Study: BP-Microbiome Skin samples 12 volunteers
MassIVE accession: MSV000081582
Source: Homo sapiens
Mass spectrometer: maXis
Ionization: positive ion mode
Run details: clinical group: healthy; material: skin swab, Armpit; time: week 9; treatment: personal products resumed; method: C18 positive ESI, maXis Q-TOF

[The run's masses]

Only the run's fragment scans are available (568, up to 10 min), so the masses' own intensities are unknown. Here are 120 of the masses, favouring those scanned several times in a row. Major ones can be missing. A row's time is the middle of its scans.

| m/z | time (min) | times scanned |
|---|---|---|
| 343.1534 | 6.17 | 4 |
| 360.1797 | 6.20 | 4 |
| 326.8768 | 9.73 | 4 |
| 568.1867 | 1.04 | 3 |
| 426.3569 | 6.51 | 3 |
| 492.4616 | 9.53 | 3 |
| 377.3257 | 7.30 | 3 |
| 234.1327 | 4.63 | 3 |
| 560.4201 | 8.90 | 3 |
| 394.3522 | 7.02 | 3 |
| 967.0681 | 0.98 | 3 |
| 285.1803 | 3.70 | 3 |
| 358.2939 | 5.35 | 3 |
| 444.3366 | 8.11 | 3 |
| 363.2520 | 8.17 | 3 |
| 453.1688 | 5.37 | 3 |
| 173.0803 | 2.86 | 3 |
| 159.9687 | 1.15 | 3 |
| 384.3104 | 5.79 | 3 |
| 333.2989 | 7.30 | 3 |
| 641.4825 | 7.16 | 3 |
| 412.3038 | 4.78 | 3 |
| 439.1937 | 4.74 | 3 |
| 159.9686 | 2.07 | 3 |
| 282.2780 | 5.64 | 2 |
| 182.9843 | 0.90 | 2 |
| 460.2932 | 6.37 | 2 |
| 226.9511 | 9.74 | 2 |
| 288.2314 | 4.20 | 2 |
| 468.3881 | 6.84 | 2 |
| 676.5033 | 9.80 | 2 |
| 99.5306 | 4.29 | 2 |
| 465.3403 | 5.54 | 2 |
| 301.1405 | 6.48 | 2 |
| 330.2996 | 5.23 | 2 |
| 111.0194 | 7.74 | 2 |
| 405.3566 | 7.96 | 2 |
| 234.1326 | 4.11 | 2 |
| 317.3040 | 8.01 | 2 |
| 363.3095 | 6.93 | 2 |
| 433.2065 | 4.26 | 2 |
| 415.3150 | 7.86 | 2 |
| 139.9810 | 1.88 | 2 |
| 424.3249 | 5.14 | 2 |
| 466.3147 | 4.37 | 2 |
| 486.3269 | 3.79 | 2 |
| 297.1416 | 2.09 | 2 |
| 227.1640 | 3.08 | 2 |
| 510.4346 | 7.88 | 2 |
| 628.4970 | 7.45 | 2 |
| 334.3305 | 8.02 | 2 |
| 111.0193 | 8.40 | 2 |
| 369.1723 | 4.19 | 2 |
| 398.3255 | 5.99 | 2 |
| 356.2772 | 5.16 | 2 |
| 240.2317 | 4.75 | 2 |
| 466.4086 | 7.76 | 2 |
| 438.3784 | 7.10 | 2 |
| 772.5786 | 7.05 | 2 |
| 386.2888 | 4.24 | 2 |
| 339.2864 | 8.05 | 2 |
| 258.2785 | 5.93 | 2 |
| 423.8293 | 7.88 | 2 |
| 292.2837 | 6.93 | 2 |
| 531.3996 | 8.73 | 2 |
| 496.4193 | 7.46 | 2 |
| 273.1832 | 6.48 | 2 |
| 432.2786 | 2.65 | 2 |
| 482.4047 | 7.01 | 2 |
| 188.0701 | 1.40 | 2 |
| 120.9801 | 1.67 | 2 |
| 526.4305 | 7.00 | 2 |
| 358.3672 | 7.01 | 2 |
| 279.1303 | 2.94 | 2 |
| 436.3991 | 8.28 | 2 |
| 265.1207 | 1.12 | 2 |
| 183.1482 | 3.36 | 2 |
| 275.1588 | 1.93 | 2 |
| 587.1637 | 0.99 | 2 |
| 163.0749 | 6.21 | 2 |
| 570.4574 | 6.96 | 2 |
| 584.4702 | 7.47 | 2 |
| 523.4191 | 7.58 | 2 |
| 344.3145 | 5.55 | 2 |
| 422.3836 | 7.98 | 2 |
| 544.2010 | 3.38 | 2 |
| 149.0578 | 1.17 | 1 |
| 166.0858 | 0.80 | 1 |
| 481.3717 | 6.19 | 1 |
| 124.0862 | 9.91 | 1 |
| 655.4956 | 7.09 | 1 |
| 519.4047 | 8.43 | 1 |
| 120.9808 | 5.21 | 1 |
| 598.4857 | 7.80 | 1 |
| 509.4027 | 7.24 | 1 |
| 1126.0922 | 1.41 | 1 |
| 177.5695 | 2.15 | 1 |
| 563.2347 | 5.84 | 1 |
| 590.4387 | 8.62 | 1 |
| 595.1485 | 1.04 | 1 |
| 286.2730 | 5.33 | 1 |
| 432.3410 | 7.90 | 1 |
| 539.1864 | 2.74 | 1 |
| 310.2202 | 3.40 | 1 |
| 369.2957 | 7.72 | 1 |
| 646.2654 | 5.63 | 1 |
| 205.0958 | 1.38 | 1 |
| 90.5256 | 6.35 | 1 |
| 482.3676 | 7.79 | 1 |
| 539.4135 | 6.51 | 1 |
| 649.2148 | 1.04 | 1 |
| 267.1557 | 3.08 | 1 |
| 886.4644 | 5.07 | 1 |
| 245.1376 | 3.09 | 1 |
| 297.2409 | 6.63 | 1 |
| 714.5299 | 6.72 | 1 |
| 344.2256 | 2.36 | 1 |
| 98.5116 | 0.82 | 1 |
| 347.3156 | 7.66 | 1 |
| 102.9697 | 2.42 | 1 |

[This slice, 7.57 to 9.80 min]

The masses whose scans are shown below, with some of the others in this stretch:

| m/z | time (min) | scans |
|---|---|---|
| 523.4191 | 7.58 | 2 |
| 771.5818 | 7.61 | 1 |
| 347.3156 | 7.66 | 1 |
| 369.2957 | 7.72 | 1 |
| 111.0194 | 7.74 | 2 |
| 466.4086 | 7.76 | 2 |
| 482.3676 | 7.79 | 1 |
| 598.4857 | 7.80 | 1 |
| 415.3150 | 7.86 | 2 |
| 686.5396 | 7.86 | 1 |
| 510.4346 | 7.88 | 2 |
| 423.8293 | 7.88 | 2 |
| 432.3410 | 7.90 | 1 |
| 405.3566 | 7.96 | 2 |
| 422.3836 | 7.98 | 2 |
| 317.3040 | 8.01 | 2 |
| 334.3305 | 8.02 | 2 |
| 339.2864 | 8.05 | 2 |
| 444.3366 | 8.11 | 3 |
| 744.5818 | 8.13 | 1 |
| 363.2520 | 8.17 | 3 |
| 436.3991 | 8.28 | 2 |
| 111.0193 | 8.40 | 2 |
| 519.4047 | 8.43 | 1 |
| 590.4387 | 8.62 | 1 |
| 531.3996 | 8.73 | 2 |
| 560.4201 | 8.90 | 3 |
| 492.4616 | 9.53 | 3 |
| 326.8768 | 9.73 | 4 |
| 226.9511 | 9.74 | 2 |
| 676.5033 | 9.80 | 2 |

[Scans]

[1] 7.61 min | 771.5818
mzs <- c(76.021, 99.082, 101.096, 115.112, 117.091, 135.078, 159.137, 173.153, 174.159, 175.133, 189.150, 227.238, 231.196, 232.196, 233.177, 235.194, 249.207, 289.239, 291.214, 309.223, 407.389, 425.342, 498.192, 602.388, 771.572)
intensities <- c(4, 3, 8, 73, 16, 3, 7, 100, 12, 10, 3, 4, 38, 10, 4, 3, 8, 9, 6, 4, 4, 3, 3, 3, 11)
Likely formula C40H82O13 ([M+H]+, ion C40H83O13+). Confidence 0.94.
Peak formulas, by exact mass: 309.223 C22H29O+; 291.214 C15H31O5+; 289.239 C16H33O4+; 249.207 C13H29O4+; 231.196 C13H27O3+; 175.133 C9H19O3+; 173.153 C10H21O2+; 159.137 C9H19O2+; 117.091 C6H13O2+; 115.112 C7H15O+; 101.096 C6H13O+
Chance of each structure for C40H82O13 [M+H]+: 0.14 CCCCOC(C)COC(C)COC(C)COC(C)COC(C)COC(C)COC(C)COC(C)COC(C)COC(C)COC(C)COC(C)CO; 0.13 CCCCOCC(C)OCC(C)OCC(C)OCC(C)OCC(C)OCC(C)OCC(C)OCC(C)OCC(C)OCC(C)OCC(C)OCC(C)O; 0.73 something else

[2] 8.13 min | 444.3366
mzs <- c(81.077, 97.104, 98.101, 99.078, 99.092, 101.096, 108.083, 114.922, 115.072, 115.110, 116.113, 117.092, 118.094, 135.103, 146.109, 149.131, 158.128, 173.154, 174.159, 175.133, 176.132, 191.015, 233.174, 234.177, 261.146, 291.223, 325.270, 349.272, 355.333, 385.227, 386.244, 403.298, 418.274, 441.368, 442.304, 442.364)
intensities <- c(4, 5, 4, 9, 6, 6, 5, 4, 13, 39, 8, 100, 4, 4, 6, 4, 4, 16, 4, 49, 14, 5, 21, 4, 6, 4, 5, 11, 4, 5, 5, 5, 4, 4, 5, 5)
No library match. No confident formula. Fragments with one fitting formula: 117.092 C6H13O2+, 99.092 C5H11N2+.

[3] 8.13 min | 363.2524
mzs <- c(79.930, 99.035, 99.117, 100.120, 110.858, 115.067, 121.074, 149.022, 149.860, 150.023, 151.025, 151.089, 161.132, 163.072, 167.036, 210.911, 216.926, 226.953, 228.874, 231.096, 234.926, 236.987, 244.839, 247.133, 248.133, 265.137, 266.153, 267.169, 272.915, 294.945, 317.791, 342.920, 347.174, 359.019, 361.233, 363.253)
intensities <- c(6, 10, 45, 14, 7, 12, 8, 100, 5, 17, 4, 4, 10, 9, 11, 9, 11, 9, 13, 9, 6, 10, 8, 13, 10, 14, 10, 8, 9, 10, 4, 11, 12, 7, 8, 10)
Best ion formula, uncertain: C22H35O4+. Confidence 0.85. Class: Benzene and substituted derivatives.
Peak formulas, by exact mass: 363.253 C22H35O4+ precursor; 247.133 C15H19O3+; 161.132 C12H17+; 149.022 C8H5O3+; 99.117 C7H15+
Chance of each structure for C22H34O4 [M+H]+: 0.06 bis(2,4-dimethylpentan-2-yl) benzene-1,2-dicarboxylate, CC(C)CC(C)(C)OC(=O)c1ccccc1C(=O)OC(C)(C)CC(C)C; 0.06 Diisoheptyl phthalate, CC(C)CCCCOC(=O)c1ccccc1C(=O)OCCCCC(C)C; 0.05 Diheptyl phthalate, CCCCCCCOC(=O)c1ccccc1C(=O)OCCCCCCC; 0.83 something else

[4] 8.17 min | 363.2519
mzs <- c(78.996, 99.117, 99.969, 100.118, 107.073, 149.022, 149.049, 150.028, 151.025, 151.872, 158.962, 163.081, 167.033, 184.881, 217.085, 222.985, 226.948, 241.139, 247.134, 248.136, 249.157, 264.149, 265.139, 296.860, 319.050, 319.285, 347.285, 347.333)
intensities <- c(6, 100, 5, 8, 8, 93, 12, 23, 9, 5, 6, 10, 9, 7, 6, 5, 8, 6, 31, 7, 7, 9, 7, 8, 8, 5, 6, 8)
Best ion formula, uncertain: C22H35O4+. A better scan would help confirm this. Confidence 0.84.
Peak formulas, by exact mass: 247.134 C15H19O3+; 167.033 C8H7O4+; 149.022 C8H5O3+; 99.117 C7H15+
Chance of each structure for C22H34O4 [M+H]+: 0.04 bis(2,4-dimethylpentan-2-yl) benzene-1,2-dicarboxylate, CC(C)CC(C)(C)OC(=O)c1ccccc1C(=O)OC(C)(C)CC(C)C; 0.04 Diisoheptyl phthalate, CC(C)CCCCOC(=O)c1ccccc1C(=O)OCCCCC(C)C; 0.03 Diheptyl phthalate, CCCCCCCOC(=O)c1ccccc1C(=O)OCCCCCCC; 0.89 something else

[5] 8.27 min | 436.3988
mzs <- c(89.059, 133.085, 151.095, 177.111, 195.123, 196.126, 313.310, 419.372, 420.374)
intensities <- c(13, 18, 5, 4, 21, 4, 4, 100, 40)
Likely formula C24H50O5 ([M+NH4]+, ion C24H54NO5+). Confidence 0.96.
Peak formulas, by exact mass: 419.372 C24H51O5+ loss of NH3; 195.123 C8H19O5+
Chance of each structure for C24H50O5 [M+NH4]+: 0.50 2-[2-[2-(2-hexadecoxyethoxy)ethoxy]ethoxy]ethanol, CCCCCCCCCCCCCCCCOCCOCCOCCOCCO; 0.50 something else

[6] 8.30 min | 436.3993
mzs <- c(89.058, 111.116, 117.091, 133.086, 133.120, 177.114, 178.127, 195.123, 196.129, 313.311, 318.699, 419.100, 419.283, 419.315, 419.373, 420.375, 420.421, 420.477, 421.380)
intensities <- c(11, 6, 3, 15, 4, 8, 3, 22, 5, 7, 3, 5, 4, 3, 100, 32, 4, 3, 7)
Best ion formula, uncertain: C24H54NO5+. A better scan would help confirm this. Confidence 0.73.
Peak formulas, by exact mass: 419.373 C24H51O5+ loss of NH3; 195.123 C8H19O5+; 111.116 C8H15+
Chance of each structure for C24H50O5 [M+NH4]+: 0.27 2-[2-[2-(2-hexadecoxyethoxy)ethoxy]ethoxy]ethanol, CCCCCCCCCCCCCCCCOCCOCCOCCOCCO; 0.73 something else

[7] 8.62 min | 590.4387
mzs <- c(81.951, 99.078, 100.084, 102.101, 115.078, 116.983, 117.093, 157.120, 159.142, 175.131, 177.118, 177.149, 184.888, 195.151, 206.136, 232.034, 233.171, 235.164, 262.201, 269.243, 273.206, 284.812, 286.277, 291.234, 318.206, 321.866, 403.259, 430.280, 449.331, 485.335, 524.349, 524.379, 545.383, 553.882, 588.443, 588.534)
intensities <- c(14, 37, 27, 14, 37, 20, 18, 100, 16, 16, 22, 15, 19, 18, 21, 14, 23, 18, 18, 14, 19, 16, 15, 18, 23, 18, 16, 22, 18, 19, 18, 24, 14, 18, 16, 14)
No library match. No confident formula. Precursor loses C2H7N to 545.383. Fragments with one fitting formula: 102.101 C4H12N3+.

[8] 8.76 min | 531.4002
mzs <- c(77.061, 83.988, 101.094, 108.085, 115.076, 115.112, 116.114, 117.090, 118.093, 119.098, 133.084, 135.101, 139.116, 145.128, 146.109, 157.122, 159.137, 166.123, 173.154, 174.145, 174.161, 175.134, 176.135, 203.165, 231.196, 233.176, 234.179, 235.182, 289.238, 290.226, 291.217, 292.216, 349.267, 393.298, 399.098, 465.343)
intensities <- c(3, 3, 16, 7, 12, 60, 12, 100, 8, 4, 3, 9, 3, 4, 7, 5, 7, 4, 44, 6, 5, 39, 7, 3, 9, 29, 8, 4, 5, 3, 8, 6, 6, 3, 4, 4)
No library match. No confident formula. Fragments with one fitting formula: 135.101 C6H15O3+, 115.076 C6H11O2+.

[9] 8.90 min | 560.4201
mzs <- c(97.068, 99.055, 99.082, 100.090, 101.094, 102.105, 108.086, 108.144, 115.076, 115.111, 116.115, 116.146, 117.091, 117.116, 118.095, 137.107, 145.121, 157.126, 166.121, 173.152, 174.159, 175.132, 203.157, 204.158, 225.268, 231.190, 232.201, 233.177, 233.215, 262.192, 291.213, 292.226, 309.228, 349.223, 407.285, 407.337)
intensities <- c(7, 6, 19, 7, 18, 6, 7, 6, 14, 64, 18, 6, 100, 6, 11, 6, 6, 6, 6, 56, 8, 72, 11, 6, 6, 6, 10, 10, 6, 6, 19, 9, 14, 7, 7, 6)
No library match. No confident formula. Fragments with one fitting formula: 174.159 C8H20N3O+, 137.107 C8H13N2+, 115.076 C6H11O2+, 99.082 C6H11O+.

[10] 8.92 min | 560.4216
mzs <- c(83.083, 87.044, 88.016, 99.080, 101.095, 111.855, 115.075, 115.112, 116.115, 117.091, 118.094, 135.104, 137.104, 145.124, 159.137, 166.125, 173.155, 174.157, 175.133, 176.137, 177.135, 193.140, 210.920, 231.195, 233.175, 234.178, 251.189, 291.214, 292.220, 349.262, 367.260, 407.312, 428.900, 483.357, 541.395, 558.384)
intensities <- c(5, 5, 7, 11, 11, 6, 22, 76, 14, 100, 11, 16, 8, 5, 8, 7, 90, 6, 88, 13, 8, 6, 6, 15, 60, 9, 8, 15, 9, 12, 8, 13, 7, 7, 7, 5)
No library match. No confident formula. Fragments with one fitting formula: 173.155 C10H21O2+, 87.044 C4H7O2+.

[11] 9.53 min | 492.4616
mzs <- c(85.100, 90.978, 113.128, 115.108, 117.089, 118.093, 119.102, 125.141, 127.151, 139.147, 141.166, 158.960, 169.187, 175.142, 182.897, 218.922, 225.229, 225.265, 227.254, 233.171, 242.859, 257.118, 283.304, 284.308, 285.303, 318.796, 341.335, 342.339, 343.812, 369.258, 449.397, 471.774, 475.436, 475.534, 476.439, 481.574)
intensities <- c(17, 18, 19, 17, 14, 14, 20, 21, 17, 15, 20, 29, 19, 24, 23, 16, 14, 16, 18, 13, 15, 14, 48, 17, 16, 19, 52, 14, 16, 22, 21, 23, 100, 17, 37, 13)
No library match. No confident formula. Precursor loses NH3 to 475.436. Fragments with one fitting formula: 139.147 C10H19+.

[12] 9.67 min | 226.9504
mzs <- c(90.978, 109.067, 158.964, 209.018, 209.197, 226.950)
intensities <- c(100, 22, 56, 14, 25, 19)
Likely salt cluster ion. A better scan would help confirm this. Confidence 0.95.

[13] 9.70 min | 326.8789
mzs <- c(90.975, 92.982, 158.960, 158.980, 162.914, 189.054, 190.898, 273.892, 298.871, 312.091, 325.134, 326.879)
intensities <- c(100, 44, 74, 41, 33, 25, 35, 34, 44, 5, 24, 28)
Likely inorganic or metal-containing ion. A better scan would help confirm this. Confidence 0.77.

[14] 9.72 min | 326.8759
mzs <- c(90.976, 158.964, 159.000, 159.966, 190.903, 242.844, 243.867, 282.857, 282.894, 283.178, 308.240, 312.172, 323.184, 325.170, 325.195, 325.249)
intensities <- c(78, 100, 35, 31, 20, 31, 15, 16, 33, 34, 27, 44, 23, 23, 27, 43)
Likely inorganic or metal-containing ion. A better scan would help confirm this. Confidence 0.78.

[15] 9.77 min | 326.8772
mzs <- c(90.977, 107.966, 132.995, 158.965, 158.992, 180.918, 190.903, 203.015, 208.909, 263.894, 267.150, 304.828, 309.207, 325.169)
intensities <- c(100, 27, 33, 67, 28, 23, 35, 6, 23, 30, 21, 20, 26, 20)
Likely inorganic or metal-containing ion. A better scan would help confirm this. Confidence 0.77.

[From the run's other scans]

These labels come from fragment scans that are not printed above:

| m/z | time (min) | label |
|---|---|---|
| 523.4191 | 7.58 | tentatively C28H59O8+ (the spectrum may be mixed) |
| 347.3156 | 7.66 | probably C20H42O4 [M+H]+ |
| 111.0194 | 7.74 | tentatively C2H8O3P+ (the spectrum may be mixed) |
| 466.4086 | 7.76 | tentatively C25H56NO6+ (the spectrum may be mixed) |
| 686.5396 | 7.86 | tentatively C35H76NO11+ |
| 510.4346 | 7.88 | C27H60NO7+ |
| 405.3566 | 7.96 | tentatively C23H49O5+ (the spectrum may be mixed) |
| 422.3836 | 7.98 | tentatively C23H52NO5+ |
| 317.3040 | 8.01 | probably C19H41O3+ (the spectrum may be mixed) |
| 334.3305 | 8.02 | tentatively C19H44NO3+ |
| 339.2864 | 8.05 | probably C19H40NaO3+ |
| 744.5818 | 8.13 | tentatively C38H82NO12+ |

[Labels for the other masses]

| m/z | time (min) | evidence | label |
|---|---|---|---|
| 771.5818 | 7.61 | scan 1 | probably C40H82O13 [M+H]+ |
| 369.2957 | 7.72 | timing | probably [M+Na]+ of the molecule that gives 347.3156 (C20H42O4) |
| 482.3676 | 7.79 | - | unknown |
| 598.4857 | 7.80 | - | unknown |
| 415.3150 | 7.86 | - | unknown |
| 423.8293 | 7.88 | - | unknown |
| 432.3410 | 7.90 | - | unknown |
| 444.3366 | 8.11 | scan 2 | unknown |
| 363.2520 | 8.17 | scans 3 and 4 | tentatively C22H35O4+ |
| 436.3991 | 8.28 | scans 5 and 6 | probably C24H50O5 [M+NH4]+ |
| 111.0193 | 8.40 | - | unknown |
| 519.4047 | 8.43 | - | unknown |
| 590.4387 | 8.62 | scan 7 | unknown |
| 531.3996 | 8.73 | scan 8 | unknown |
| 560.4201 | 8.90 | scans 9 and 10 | unknown |
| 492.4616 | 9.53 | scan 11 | unknown |
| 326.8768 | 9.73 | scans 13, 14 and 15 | probably an inorganic or metal-containing ion |
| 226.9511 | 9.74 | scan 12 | probably a salt cluster ion |
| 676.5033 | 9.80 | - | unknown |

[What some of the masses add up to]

- At 7.66 min, 2 masses probably come from one molecule, C20H42O4: 347.3156 [M+H]+ and 369.2957 [M+Na]+.